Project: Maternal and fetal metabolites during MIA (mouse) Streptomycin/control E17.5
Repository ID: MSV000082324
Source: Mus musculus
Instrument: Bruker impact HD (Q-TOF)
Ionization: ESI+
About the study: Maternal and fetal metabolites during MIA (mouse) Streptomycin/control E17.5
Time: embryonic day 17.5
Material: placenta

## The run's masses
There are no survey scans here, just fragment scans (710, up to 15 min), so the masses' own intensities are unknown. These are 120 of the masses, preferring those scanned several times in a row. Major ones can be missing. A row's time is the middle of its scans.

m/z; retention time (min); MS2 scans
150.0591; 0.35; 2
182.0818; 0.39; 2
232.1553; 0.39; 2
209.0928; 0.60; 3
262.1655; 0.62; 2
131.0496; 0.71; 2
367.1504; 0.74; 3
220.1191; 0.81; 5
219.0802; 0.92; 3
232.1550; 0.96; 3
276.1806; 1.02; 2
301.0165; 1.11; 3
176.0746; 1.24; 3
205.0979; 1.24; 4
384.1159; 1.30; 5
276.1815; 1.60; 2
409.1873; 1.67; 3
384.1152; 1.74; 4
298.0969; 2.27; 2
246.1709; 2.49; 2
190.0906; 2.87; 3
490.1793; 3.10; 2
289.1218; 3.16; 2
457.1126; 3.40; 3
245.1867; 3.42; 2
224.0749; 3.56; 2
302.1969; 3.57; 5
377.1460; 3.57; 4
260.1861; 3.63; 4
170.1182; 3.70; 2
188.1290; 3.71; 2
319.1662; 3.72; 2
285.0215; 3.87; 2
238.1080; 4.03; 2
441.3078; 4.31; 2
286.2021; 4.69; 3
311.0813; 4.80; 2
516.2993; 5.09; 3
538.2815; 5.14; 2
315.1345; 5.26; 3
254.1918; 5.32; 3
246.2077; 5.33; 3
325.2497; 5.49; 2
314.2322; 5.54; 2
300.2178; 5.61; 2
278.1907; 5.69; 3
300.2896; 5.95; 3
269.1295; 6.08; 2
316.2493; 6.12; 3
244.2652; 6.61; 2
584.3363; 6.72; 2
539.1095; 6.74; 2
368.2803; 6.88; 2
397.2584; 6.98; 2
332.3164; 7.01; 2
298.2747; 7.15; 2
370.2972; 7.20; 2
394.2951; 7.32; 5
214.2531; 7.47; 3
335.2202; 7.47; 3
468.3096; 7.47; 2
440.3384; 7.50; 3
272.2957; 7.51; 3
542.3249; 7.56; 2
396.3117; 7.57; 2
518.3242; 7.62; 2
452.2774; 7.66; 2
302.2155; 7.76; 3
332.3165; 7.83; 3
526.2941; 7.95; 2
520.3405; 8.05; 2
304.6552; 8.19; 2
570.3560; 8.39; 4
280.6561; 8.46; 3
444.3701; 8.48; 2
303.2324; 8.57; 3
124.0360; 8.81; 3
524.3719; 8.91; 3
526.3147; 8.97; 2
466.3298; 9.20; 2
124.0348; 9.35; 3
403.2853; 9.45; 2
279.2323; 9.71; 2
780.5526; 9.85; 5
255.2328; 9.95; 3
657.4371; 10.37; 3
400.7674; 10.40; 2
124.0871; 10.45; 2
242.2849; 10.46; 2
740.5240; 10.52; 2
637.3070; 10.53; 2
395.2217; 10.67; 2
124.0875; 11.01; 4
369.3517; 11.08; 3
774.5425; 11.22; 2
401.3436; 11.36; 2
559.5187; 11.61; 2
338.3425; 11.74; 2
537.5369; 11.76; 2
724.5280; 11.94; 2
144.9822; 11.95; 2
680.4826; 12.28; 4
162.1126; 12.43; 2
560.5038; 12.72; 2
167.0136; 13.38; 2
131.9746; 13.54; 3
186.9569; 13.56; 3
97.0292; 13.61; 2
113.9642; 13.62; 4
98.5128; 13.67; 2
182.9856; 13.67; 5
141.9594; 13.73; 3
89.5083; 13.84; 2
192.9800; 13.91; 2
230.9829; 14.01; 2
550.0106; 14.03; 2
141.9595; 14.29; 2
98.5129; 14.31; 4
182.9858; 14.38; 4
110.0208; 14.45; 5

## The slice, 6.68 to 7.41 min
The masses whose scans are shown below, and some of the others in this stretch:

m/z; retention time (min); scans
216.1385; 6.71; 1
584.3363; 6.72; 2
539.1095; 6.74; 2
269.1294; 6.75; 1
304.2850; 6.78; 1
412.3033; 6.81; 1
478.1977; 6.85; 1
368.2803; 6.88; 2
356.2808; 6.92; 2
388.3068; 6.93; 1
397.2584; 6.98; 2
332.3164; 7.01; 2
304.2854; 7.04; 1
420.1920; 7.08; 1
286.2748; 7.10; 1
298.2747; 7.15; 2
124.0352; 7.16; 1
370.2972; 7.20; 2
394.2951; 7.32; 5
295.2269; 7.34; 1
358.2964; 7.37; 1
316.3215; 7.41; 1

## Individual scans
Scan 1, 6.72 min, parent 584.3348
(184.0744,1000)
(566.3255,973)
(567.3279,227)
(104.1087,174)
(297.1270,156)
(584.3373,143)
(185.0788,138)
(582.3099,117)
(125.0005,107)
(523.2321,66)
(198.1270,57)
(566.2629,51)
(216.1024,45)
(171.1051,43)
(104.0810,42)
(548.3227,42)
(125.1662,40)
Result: C30H51NO8P+; most likely C30H50NO8P as [M+H]+. No structure assigned. Class: Glycerophospholipids.
Annotated peaks:
  125.0005 C2H6O4P+
  184.0744 C5H15NO4P+
  198.1270 C7H21NO3P+
  216.1024 C13H14NO2+
  297.1270 C15H22O4P+
  566.3255 C30H49NO7P+ (H2O lost)
  584.3373 precursor

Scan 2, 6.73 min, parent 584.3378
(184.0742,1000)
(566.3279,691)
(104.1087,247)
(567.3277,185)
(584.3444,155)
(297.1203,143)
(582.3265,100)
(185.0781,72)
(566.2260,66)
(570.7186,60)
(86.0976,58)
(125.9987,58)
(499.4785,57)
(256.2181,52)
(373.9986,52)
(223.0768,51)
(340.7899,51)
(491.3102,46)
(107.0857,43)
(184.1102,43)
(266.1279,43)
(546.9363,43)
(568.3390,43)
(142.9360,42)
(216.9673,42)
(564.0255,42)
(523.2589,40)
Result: Mass differences fit H2O to 566.3279. Tentative formulas, best first: C29H50N3O7S+ 0.22.

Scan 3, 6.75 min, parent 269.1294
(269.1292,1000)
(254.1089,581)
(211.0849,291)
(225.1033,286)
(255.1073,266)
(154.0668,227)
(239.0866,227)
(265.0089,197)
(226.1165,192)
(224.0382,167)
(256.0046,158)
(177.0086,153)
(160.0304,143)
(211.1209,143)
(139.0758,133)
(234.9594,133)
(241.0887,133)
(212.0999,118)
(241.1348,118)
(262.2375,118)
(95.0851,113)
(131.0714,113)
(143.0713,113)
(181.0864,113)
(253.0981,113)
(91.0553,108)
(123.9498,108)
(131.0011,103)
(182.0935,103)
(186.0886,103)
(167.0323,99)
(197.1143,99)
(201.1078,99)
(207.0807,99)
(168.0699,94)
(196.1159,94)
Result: Mass differences fit CO to 241.1348. Small ions: 91.0553 C7H7+. Possible markers: 91.0553 (benzyl or tropylium).

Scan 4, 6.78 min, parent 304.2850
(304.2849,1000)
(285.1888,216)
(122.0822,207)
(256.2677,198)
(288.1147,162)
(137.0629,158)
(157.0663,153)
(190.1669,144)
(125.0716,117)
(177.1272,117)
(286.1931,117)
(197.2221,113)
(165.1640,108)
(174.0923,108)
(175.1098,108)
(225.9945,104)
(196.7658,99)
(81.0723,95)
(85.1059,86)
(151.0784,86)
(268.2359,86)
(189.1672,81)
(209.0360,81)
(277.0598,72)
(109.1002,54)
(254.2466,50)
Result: Tentative composition C17H38NO3+. This scan alone may not settle the call. Some main peaks are unassigned, so the spectrum may be mixed.

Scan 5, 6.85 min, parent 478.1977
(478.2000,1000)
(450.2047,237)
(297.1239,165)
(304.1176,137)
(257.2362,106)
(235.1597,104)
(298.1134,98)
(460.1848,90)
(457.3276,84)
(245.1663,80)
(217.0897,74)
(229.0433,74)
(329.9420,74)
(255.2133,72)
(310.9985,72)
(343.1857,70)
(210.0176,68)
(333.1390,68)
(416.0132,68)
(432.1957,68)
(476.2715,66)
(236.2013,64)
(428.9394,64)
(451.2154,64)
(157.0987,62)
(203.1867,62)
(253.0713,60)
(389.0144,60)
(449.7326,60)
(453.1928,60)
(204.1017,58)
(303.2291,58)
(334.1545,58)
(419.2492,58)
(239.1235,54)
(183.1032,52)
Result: Tentative composition C26H28N3O6+.

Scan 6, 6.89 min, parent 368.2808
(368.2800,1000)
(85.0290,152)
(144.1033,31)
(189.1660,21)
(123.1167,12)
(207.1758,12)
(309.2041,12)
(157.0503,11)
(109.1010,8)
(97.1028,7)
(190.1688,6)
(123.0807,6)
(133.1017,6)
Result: The ion is C21H38NO4+. Class: Fatty Acyls.
Annotated peaks:
  85.0290 C4H5O2+
  109.1010 C8H13+
  123.0807 C8H11O+
  123.1167 C9H15+
  133.1017 C10H13+
  144.1033 C7H14NO2+
  157.0503 C7H9O4+
  207.1758 C14H23O+
  368.2800 precursor

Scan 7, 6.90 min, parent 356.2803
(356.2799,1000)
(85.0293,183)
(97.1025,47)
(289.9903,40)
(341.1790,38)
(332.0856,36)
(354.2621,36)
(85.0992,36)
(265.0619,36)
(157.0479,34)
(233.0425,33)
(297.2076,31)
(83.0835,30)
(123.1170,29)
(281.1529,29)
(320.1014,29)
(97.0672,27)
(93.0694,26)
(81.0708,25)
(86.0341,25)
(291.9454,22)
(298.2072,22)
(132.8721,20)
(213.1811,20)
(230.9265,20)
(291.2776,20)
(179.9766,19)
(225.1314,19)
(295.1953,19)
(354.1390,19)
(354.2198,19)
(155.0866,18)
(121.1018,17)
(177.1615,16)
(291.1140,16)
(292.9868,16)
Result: The ion is C20H38NO4+.

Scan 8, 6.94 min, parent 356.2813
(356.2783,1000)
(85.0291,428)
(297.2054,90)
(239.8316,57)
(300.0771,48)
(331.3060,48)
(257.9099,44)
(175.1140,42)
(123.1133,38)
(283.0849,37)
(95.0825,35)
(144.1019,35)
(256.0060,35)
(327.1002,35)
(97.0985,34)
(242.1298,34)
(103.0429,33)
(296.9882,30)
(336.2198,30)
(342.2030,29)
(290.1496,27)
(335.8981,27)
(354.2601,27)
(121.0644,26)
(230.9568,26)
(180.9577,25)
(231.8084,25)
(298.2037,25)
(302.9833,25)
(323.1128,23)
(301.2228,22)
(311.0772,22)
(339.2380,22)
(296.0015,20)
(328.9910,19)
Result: Fragments are those of a acylcarnitine. Mass fits CAR 13:1, C20H37NO4, as [M+H]+. The chain is known only by its carbons and double bonds.
Annotated peaks:
  85.0291 C4H5O2+
  144.1019 C7H14NO2+
  298.2037 C16H28NO4+ (C4H10 lost)
  356.2783 precursor

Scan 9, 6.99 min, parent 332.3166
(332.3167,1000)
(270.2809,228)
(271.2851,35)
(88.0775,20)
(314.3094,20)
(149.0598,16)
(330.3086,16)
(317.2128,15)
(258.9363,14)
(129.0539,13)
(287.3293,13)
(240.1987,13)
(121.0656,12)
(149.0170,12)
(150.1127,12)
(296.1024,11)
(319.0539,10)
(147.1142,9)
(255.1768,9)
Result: The ion is C19H42NO3+.
Annotated peaks:
  150.1127 C6H16NO3+
  270.2809 C17H36NO+ (C2H6O2 lost)
  332.3167 precursor

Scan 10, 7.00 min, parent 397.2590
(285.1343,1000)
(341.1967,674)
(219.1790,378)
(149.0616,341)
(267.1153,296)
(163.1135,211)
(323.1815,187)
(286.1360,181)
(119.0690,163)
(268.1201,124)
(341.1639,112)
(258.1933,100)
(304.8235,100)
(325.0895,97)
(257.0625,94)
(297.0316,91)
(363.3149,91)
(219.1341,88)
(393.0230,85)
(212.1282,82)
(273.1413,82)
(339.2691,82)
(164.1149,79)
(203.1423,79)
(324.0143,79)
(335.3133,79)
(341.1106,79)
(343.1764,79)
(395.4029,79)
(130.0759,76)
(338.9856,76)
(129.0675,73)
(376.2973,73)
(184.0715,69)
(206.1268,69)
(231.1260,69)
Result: [M+H]+ of C22H36O6; best candidate, uncertain: CC(C)(C)c1cc(CCC(=O)OCC(CO)(CO)CO)cc(C(C)(C)C)c1O.
Ranked candidates for C22H36O6 [M+H]+:
  0.68 CC(C)(C)c1cc(CCC(=O)OCC(CO)(CO)CO)cc(C(C)(C)C)c1O
  0.32 other
Annotated peaks:
  163.1135 C11H15O+
  285.1343 C14H21O6+
  341.1967 C18H29O6+ (C4H8 lost)

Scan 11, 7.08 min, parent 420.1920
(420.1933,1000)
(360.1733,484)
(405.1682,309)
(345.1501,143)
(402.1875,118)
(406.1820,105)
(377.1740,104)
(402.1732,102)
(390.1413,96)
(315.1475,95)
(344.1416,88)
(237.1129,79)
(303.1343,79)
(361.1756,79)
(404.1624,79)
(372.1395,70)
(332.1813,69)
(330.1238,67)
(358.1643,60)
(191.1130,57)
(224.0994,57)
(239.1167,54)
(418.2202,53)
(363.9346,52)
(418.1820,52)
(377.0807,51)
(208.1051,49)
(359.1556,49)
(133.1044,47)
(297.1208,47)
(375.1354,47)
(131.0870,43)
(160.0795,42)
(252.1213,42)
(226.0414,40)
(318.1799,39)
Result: Tentative composition C24H26N3O4+.

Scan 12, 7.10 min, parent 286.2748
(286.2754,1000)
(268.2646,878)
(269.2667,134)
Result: C17H36NO2+; most likely C17H35NO2 as [M+H]+. No structure assigned.
Annotated peaks:
  268.2646 C17H34NO+ (H2O lost)
  286.2754 precursor

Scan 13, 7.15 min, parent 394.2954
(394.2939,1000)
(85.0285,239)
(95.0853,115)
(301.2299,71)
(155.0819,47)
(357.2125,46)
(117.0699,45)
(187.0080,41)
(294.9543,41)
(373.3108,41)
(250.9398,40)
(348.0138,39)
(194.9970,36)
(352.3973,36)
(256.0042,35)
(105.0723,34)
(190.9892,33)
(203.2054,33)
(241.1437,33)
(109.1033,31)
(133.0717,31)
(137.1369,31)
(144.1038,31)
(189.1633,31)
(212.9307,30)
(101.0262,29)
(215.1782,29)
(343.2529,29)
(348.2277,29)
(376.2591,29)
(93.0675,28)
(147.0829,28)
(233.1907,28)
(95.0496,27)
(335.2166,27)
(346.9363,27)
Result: Small ions: 117.0699 C9H9+, 95.0496 C6H7O+, 85.0285 C4H5O2+.

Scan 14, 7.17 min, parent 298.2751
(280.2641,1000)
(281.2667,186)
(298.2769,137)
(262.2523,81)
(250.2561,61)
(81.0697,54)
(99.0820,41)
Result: The ion is C18H36NO2+. This scan alone may not settle the call.
Annotated peaks:
  81.0697 C6H9+
  280.2641 C18H34NO+ (H2O lost)
  298.2769 precursor

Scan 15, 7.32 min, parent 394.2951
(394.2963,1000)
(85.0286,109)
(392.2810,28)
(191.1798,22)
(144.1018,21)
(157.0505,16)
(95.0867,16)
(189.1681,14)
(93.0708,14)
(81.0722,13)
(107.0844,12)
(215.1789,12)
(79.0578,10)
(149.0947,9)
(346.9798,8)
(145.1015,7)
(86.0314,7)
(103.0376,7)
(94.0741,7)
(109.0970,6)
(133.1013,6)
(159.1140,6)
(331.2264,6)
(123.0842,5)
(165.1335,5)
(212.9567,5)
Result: The ion is C23H40NO4+. Class: Fatty Acyls.
Annotated peaks:
  85.0286 C4H5O2+
  93.0708 C7H9+
  95.0867 C7H11+
  133.1013 C10H13+
  144.1018 C7H14NO2+
  145.1015 C11H13+
  157.0505 C7H9O4+
  191.1798 C14H23+
  394.2963 precursor

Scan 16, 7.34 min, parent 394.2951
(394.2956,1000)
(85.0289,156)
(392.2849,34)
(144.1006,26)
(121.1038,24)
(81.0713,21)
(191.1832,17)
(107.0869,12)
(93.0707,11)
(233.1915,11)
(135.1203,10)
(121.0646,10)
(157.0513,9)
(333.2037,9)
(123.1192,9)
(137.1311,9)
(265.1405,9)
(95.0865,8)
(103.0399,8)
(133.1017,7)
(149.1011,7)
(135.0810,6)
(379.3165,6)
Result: Tentative composition C23H40NO4+. This scan alone may not settle the call.
Annotated peaks:
  85.0289 C4H5O2+
  93.0707 C7H9+
  95.0865 C7H11+
  103.0399 C4H7O3+
  107.0869 C8H11+
  121.0646 C8H9O+
  133.1017 C10H13+
  135.0810 C9H11O+
  157.0513 C7H9O4+
  233.1915 C16H25O+
  394.2956 precursor

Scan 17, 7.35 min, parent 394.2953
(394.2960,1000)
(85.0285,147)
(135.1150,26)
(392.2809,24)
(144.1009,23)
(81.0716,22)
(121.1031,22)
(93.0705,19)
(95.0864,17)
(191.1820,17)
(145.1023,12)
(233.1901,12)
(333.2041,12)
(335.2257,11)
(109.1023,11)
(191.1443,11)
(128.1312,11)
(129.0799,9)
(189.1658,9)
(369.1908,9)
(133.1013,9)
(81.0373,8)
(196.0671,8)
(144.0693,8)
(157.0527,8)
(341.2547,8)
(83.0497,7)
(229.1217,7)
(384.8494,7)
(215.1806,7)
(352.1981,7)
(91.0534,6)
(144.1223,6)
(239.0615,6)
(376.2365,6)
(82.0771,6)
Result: Tentative composition C23H40NO4+. This scan alone may not settle the call.
Annotated peaks:
  83.0497 C5H7O+
  85.0285 C4H5O2+
  93.0705 C7H9+
  95.0864 C7H11+
  109.1023 C8H13+
  133.1013 C10H13+
  145.1023 C11H13+
  191.1443 C13H19O+
  215.1806 C16H23+
  394.2960 precursor

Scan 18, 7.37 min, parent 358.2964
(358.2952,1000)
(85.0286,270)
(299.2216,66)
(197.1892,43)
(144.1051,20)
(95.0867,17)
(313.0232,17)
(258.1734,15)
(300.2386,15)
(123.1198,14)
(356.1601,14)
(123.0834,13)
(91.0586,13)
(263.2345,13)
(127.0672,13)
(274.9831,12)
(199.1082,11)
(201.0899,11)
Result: Tentative composition C20H40NO4+. Class: Fatty Acyls.
Annotated peaks:
  85.0286 C4H5O2+
  95.0867 C7H11+
  358.2952 precursor

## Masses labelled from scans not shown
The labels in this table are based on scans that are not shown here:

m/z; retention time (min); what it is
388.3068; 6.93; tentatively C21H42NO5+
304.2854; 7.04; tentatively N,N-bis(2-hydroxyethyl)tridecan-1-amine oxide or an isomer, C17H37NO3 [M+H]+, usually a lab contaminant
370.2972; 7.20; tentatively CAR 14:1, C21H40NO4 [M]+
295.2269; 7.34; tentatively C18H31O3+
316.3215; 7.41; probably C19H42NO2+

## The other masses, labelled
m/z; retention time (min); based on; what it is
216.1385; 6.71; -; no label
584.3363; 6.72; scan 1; probably C30H50NO8P [M+H]+
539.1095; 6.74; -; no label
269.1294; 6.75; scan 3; no label
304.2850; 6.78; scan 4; tentatively C17H38NO3+ (the spectrum may be mixed)
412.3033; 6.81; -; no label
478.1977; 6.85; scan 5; tentatively C26H28N3O6+
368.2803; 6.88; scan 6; C21H38NO4+
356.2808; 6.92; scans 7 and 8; CAR 13:1, C20H37NO4 [M+H]+
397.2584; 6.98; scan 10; tentatively CC(C)(C)c1cc(CCC(=O)OCC(CO)(CO)CO)cc(C(C)(C)C)c1O, C22H36O6 [M+H]+, usually a lab contaminant
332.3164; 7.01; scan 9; C19H42NO3+
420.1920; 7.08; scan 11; tentatively C24H26N3O4+
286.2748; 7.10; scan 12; probably C17H35NO2 [M+H]+
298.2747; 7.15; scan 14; probably C18H36NO2+
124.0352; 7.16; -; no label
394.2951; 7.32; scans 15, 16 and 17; C23H40NO4+
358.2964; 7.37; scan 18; tentatively C20H40NO4+